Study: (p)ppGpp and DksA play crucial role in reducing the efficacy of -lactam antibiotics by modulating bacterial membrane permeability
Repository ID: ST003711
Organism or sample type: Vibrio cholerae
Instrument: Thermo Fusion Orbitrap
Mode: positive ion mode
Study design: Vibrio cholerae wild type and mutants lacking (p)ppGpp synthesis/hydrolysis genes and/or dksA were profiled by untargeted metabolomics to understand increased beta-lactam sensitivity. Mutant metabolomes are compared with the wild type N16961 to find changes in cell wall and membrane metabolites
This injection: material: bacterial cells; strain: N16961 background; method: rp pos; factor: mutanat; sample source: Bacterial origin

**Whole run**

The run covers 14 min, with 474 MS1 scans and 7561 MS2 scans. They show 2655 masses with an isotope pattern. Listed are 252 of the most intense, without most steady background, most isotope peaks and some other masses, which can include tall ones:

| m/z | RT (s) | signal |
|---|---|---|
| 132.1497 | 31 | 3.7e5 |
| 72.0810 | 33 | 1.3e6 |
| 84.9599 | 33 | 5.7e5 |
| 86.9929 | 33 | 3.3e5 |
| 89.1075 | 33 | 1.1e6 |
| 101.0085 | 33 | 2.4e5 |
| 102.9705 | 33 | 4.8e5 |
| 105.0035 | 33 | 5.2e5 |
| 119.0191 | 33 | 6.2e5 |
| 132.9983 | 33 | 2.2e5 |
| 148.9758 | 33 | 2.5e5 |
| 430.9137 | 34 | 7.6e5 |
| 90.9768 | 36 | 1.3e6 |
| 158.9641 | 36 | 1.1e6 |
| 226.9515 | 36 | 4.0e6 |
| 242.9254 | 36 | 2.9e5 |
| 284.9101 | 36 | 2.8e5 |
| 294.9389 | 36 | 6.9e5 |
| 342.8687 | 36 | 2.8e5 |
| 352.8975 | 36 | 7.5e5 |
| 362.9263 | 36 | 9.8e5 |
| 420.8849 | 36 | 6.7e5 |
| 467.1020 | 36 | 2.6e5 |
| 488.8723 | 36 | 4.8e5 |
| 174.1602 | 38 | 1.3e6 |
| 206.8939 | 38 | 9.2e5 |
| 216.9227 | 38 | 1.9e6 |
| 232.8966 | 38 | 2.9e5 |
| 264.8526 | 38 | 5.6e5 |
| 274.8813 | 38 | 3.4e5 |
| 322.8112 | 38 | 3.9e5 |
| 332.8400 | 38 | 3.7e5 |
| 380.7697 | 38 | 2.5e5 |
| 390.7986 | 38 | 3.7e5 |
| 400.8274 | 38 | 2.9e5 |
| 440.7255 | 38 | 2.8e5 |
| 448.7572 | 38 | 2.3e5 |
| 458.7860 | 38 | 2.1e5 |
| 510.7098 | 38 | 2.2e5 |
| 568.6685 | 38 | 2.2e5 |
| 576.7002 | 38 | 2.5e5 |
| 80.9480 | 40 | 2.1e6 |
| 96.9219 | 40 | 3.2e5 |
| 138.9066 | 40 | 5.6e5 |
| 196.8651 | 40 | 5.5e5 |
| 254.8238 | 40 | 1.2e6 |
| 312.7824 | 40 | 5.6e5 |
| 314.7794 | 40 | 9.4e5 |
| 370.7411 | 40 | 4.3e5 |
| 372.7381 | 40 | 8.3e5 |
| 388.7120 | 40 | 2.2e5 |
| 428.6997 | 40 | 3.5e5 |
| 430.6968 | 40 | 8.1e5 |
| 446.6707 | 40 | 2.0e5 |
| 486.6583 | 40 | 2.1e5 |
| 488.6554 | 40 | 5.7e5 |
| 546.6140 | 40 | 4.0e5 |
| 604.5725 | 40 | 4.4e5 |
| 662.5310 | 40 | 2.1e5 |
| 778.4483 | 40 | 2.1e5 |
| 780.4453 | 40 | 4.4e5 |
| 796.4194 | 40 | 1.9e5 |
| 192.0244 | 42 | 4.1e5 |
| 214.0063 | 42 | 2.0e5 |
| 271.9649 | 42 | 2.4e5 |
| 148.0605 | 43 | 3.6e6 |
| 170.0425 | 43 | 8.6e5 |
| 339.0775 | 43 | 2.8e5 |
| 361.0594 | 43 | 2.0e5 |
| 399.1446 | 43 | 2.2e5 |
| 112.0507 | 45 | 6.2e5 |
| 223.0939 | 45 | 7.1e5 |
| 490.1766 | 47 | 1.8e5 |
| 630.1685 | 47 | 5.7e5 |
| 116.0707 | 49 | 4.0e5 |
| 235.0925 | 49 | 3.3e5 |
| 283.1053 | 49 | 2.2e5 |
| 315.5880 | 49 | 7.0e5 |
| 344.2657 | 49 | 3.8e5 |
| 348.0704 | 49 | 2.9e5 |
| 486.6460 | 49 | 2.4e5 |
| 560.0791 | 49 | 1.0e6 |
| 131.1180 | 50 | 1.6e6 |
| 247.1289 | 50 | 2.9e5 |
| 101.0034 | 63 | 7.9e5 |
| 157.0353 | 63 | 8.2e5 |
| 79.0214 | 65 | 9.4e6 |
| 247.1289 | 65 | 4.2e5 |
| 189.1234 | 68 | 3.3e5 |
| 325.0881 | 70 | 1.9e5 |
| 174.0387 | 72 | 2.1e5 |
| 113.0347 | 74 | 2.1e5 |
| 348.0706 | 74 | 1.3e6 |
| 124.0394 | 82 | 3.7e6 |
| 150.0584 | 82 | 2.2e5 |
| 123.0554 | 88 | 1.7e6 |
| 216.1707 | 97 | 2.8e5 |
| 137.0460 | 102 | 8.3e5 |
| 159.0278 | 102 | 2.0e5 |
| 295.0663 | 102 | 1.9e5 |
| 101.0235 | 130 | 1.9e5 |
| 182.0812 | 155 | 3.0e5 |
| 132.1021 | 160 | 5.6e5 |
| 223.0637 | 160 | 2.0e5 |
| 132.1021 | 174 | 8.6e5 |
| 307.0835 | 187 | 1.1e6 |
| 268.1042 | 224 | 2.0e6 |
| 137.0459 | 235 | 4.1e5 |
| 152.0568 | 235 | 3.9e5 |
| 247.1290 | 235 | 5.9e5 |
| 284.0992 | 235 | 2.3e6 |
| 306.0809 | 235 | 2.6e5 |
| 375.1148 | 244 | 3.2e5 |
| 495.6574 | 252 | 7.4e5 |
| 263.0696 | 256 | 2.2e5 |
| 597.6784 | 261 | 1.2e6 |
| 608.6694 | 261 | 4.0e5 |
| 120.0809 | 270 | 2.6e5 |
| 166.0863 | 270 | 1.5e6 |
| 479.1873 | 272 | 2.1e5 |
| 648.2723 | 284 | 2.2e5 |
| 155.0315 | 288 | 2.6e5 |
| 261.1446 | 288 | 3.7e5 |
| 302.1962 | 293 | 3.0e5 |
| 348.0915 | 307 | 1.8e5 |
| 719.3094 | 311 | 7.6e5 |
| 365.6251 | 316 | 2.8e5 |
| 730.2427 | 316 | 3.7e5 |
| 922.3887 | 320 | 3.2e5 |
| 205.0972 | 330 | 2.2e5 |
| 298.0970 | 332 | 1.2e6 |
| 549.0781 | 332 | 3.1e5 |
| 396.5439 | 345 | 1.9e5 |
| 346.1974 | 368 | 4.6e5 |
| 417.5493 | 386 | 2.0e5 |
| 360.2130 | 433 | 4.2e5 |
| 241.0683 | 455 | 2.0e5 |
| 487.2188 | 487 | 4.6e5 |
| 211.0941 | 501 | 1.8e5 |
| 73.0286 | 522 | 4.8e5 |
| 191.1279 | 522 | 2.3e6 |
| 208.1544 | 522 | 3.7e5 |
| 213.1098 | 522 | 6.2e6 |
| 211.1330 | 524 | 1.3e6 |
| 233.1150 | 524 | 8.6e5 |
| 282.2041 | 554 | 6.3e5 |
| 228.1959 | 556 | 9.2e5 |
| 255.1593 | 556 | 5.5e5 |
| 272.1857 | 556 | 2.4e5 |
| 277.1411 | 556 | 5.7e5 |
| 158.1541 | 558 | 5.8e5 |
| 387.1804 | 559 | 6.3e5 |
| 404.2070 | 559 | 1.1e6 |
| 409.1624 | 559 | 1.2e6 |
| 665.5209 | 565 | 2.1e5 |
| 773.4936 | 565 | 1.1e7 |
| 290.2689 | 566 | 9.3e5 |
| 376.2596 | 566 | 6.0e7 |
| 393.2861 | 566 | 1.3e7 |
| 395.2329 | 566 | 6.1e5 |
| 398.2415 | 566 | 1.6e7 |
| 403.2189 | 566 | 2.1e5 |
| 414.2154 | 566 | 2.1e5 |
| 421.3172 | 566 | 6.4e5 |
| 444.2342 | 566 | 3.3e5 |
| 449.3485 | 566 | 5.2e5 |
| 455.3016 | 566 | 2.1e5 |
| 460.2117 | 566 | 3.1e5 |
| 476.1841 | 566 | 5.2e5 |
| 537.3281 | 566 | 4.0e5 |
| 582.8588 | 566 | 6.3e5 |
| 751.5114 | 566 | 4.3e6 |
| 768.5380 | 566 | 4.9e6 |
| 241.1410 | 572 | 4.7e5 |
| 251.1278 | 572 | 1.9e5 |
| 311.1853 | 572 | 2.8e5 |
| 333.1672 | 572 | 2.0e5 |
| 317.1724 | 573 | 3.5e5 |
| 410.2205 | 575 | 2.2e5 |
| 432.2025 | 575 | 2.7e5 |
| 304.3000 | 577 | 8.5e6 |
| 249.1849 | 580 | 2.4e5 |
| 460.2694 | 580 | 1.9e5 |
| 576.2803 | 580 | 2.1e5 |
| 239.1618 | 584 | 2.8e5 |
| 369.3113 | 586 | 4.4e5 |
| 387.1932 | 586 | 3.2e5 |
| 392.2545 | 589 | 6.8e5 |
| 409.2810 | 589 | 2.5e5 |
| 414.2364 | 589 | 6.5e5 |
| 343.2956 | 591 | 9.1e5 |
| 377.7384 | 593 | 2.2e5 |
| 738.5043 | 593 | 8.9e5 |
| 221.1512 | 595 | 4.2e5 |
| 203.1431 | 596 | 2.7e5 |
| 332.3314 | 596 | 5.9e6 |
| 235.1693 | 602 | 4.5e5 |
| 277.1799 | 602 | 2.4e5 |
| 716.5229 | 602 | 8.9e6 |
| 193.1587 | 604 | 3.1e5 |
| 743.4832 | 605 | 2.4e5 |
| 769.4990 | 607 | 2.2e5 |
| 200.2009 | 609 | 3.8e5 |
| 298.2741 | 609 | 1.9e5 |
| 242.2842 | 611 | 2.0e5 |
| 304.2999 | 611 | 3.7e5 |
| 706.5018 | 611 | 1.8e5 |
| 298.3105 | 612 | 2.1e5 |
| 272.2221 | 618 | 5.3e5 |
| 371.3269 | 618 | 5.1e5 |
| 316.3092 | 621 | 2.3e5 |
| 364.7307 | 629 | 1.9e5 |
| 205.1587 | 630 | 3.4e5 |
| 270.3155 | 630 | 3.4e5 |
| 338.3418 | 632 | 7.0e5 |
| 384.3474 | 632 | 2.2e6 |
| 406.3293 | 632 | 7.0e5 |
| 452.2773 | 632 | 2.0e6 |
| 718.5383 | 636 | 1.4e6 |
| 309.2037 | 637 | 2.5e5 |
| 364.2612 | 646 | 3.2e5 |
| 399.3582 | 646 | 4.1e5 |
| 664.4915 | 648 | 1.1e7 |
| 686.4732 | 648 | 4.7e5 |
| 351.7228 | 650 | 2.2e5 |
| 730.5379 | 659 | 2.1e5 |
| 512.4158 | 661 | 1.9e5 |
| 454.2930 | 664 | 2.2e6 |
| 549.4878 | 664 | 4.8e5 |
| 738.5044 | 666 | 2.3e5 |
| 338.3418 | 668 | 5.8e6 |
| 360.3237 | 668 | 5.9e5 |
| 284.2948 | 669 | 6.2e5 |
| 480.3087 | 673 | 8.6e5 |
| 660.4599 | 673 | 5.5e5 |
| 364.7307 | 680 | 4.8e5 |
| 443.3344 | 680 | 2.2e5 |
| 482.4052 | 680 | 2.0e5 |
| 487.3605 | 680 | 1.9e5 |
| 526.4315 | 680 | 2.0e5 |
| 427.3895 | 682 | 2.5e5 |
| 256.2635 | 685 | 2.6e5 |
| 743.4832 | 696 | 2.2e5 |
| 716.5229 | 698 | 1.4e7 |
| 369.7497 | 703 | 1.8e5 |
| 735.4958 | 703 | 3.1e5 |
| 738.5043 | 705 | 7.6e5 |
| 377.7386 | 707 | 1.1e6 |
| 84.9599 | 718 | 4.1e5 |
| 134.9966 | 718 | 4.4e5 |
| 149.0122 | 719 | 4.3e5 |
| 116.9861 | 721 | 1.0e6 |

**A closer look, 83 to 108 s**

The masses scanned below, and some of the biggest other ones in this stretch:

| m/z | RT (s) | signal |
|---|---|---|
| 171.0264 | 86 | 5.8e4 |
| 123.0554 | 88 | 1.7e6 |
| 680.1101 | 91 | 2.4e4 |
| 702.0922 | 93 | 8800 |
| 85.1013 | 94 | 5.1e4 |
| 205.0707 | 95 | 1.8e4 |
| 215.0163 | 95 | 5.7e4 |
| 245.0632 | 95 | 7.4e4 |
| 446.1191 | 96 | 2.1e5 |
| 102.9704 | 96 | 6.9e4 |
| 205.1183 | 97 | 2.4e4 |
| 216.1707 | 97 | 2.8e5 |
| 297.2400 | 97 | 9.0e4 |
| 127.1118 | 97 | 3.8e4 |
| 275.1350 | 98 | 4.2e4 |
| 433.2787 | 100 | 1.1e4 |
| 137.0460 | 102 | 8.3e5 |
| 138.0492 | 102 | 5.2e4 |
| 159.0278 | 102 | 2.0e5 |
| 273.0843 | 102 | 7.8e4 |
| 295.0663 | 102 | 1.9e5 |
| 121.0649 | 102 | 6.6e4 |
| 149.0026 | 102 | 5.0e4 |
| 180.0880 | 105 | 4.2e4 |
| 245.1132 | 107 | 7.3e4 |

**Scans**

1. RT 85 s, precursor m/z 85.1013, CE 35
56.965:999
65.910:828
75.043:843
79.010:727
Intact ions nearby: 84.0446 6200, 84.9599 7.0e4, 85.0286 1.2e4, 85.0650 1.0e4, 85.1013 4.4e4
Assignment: Ion formula probably C6H13+. Much of the strong signal is not assigned to this ion. The spectrum may be mixed.

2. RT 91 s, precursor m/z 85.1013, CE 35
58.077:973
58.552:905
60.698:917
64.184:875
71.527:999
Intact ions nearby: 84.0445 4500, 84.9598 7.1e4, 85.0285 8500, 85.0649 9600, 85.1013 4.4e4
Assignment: Ion formula probably C6H13+. A better scan would help confirm this. Much of the strong signal is not assigned to this ion. The spectrum may be mixed.

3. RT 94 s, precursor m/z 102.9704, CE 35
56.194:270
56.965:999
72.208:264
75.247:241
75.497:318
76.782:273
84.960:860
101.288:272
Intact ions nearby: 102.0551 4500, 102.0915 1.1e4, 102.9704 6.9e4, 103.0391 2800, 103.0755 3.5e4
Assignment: Likely inorganic or metal-containing ion.

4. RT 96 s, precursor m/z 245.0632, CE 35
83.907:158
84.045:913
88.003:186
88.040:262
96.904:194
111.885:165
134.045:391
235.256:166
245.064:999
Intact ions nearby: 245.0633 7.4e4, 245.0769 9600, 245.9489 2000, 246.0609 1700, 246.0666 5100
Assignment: Low-mass fragments fit 88.040 C3H6NO2+, 84.045 C4H6NO+. Possible markers: 84.045 (glutamate or glutamine fragment). No formula scored well. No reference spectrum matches.

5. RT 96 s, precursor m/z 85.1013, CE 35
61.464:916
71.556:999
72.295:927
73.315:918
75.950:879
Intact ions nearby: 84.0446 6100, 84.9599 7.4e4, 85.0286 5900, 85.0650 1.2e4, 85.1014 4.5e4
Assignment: Ion formula probably C6H13+. A better scan would help confirm this. Much of the strong signal is not assigned to this ion. The spectrum may be mixed.

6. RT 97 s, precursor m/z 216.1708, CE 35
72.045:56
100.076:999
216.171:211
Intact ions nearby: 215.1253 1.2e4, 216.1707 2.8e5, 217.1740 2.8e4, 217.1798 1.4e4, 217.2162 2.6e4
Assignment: Composition C10H22N3O2+; not identified further.
Peak formulas, by exact mass: 216.171 = precursor; 100.076 = C5H10NO+; 72.045 = C3H6NO+

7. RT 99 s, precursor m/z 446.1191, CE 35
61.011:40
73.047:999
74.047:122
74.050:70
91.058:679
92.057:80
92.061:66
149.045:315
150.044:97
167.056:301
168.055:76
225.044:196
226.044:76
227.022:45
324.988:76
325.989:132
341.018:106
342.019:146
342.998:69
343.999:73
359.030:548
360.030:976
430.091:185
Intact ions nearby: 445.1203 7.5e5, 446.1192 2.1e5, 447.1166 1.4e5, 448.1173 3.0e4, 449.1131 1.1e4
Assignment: Likely siloxane background ion.

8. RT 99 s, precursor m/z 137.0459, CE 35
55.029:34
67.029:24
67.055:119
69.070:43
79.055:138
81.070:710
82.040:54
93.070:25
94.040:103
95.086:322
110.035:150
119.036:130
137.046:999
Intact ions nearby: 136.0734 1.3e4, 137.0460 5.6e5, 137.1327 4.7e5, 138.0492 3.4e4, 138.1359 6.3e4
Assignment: C5H5N4O+; most likely C5H4N4O as [M+H]+. No structure assigned.

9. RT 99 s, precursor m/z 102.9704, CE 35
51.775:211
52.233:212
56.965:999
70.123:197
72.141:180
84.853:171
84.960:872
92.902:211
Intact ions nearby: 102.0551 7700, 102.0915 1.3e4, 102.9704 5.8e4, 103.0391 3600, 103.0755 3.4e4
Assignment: Likely inorganic or metal-containing ion. A better scan would help confirm this.

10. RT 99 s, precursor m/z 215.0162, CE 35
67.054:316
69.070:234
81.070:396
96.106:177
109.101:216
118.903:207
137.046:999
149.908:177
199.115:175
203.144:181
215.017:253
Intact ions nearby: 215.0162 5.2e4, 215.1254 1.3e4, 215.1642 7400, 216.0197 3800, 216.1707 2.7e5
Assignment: Ion formula probably C6H8NaO7+. This ion alone may not settle the call. Much of the strong signal is not assigned to this ion.

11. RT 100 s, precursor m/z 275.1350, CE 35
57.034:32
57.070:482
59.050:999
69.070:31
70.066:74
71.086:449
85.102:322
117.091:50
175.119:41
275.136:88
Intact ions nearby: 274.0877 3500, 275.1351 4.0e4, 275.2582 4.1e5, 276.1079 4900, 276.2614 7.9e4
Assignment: Ion formula probably C10H19N4O5+. The call may need more than this one scan. The spectrum may be mixed.
Peak formulas, by exact mass: 275.136 = precursor; 175.119 = C6H15N4O2+; 117.091 = C6H13O2+; 85.102 = C6H13+; 71.086 = C5H11+; 70.066 = C4H8N+; 59.050 = C3H7O+; 57.070 = C4H9+

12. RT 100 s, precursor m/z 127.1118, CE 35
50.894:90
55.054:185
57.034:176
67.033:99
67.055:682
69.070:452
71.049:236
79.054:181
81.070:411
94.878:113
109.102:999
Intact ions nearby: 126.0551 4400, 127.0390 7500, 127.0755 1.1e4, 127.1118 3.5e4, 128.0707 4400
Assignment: C8H15O+; most likely C8H14O as [M+H]+. No structure assigned.
Peak formulas, by exact mass: 109.102 = C8H13+ loss of H2O; 81.070 = C6H9+ loss of C2H6O; 79.054 = C6H7+; 71.049 = C4H7O+ loss of C4H8; 69.070 = C5H9+ loss of C3H6O; 67.055 = C5H7+ loss of C3H8O; 57.034 = C3H5O+ loss of C5H10; 55.054 = C4H7+ loss of C4H8O

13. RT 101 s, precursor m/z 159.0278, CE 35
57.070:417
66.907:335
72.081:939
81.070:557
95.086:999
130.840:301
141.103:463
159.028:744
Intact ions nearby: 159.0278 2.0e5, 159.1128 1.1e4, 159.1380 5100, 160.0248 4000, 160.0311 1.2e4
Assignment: Comes out with scan 8, and the two masses fit one molecule, C5H4N4O, as [M+H]+ there and [M+Na]+ here. The ion is then C5H4N4NaO+.

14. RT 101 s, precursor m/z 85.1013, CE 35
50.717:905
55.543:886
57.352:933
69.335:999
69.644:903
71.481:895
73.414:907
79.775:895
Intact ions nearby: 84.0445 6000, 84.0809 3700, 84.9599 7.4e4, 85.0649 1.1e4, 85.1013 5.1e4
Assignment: Ion formula probably C6H13+. A better scan would help confirm this. Much of the strong signal is not assigned to this ion. The spectrum may be mixed.

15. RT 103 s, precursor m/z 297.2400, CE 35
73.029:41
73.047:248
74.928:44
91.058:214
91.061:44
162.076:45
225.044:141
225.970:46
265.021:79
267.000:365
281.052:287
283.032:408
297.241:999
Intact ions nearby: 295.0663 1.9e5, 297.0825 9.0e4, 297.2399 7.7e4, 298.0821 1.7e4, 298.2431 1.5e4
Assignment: Composition C16H34NaO3+; not identified further. This ion alone may not settle the call. Much of the strong signal is not assigned to this ion. The spectrum may be mixed.

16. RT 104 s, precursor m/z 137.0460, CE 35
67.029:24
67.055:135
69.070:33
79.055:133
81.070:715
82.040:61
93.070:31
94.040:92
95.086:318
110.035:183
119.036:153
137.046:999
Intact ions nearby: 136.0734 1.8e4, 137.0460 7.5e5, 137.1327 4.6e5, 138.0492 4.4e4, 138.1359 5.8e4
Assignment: C5H5N4O+; most likely C5H4N4O as [M+H]+. No structure assigned.

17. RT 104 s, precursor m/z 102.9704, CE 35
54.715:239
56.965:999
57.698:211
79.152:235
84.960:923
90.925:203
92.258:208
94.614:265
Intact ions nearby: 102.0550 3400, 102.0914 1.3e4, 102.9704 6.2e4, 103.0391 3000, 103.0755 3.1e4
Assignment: Likely inorganic or metal-containing ion. A better scan would help confirm this.

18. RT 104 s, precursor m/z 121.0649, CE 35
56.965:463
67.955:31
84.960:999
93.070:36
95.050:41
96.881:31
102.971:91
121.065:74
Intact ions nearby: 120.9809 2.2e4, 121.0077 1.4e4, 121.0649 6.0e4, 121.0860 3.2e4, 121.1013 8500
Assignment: Composition C8H9O+; not identified further. May be an in-source fragment. Much of the strong signal is not assigned to this ion. The spectrum may be mixed.

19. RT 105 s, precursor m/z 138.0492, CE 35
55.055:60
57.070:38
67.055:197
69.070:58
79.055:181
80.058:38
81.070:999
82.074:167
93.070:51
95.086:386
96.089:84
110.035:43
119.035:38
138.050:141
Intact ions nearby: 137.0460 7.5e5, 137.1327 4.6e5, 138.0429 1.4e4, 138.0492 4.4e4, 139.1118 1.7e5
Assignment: Composition C5H5N4O+; not identified further. What was isolated is the M+1 isotope of that ion. The spectrum may be mixed.

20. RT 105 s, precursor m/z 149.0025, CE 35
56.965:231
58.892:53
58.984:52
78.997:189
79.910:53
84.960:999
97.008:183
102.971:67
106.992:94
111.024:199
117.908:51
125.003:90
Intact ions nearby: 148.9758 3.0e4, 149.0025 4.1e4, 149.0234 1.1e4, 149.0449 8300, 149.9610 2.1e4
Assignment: Reads as calcium adduct ion (CaC5H5N2O+). The spectrum may be mixed.

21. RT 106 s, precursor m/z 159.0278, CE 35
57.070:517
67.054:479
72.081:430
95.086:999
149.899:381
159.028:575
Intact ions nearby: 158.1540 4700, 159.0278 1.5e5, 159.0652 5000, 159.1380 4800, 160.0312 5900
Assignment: Elutes with scan 8, and together they fit one molecule, C5H4N4O, as [M+H]+ there and [M+Na]+ here. So this ion is probably C5H4N4NaO+.

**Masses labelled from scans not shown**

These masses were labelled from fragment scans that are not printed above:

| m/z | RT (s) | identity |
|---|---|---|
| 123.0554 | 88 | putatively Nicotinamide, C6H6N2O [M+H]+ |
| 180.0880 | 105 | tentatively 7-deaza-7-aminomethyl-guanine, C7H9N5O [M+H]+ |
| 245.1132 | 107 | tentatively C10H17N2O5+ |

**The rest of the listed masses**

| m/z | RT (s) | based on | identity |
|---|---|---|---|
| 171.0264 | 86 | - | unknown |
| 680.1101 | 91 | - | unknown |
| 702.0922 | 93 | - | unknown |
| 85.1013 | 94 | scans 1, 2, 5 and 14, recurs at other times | tentatively C6H13+ (the spectrum may be mixed) (perhaps background, or a peak's tail) |
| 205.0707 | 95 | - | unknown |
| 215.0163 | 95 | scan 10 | tentatively C6H8NaO7+ (the spectrum may be mixed) |
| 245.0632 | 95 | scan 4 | unknown |
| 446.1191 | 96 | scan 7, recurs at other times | probably a siloxane background ion (perhaps background, or a peak's tail) |
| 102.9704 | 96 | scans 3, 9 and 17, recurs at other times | probably an inorganic or metal-containing ion (perhaps background, or a peak's tail) |
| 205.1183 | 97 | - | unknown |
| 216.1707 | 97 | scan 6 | C10H22N3O2+ |
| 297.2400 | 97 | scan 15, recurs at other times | probably C16H34NaO3+ (the spectrum may be mixed) (perhaps background, or a peak's tail) |
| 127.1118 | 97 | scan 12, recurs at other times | probably C8H14O [M+H]+ (perhaps background, or a peak's tail) |
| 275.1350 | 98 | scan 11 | tentatively C10H19N4O5+ (the spectrum may be mixed) |
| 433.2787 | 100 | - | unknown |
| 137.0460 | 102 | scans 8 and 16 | probably C5H4N4O [M+H]+ |
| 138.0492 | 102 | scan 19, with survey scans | probably an isotope peak of 137.0460 |
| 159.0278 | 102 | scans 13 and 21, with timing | probably [M+Na]+ of the molecule that gives 137.0460 (C5H4N4O) |
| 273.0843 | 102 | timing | probably [2M+H]+ of the molecule that gives 137.0460 (C5H4N4O) |
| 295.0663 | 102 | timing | probably [2M+Na]+ of the molecule that gives 137.0460 (C5H4N4O) |
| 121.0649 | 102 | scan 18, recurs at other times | probably C8H9O+ (the spectrum may be mixed) (perhaps background, or a peak's tail) |
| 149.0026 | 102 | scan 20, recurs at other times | probably a calcium adduct ion (perhaps background, or a peak's tail) |

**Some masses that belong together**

- At 102 s, 4 masses probably come from one molecule, C5H4N4O: 137.0460 [M+H]+, 159.0278 [M+Na]+, 273.0843 [2M+H]+ and 295.0663 [2M+Na]+.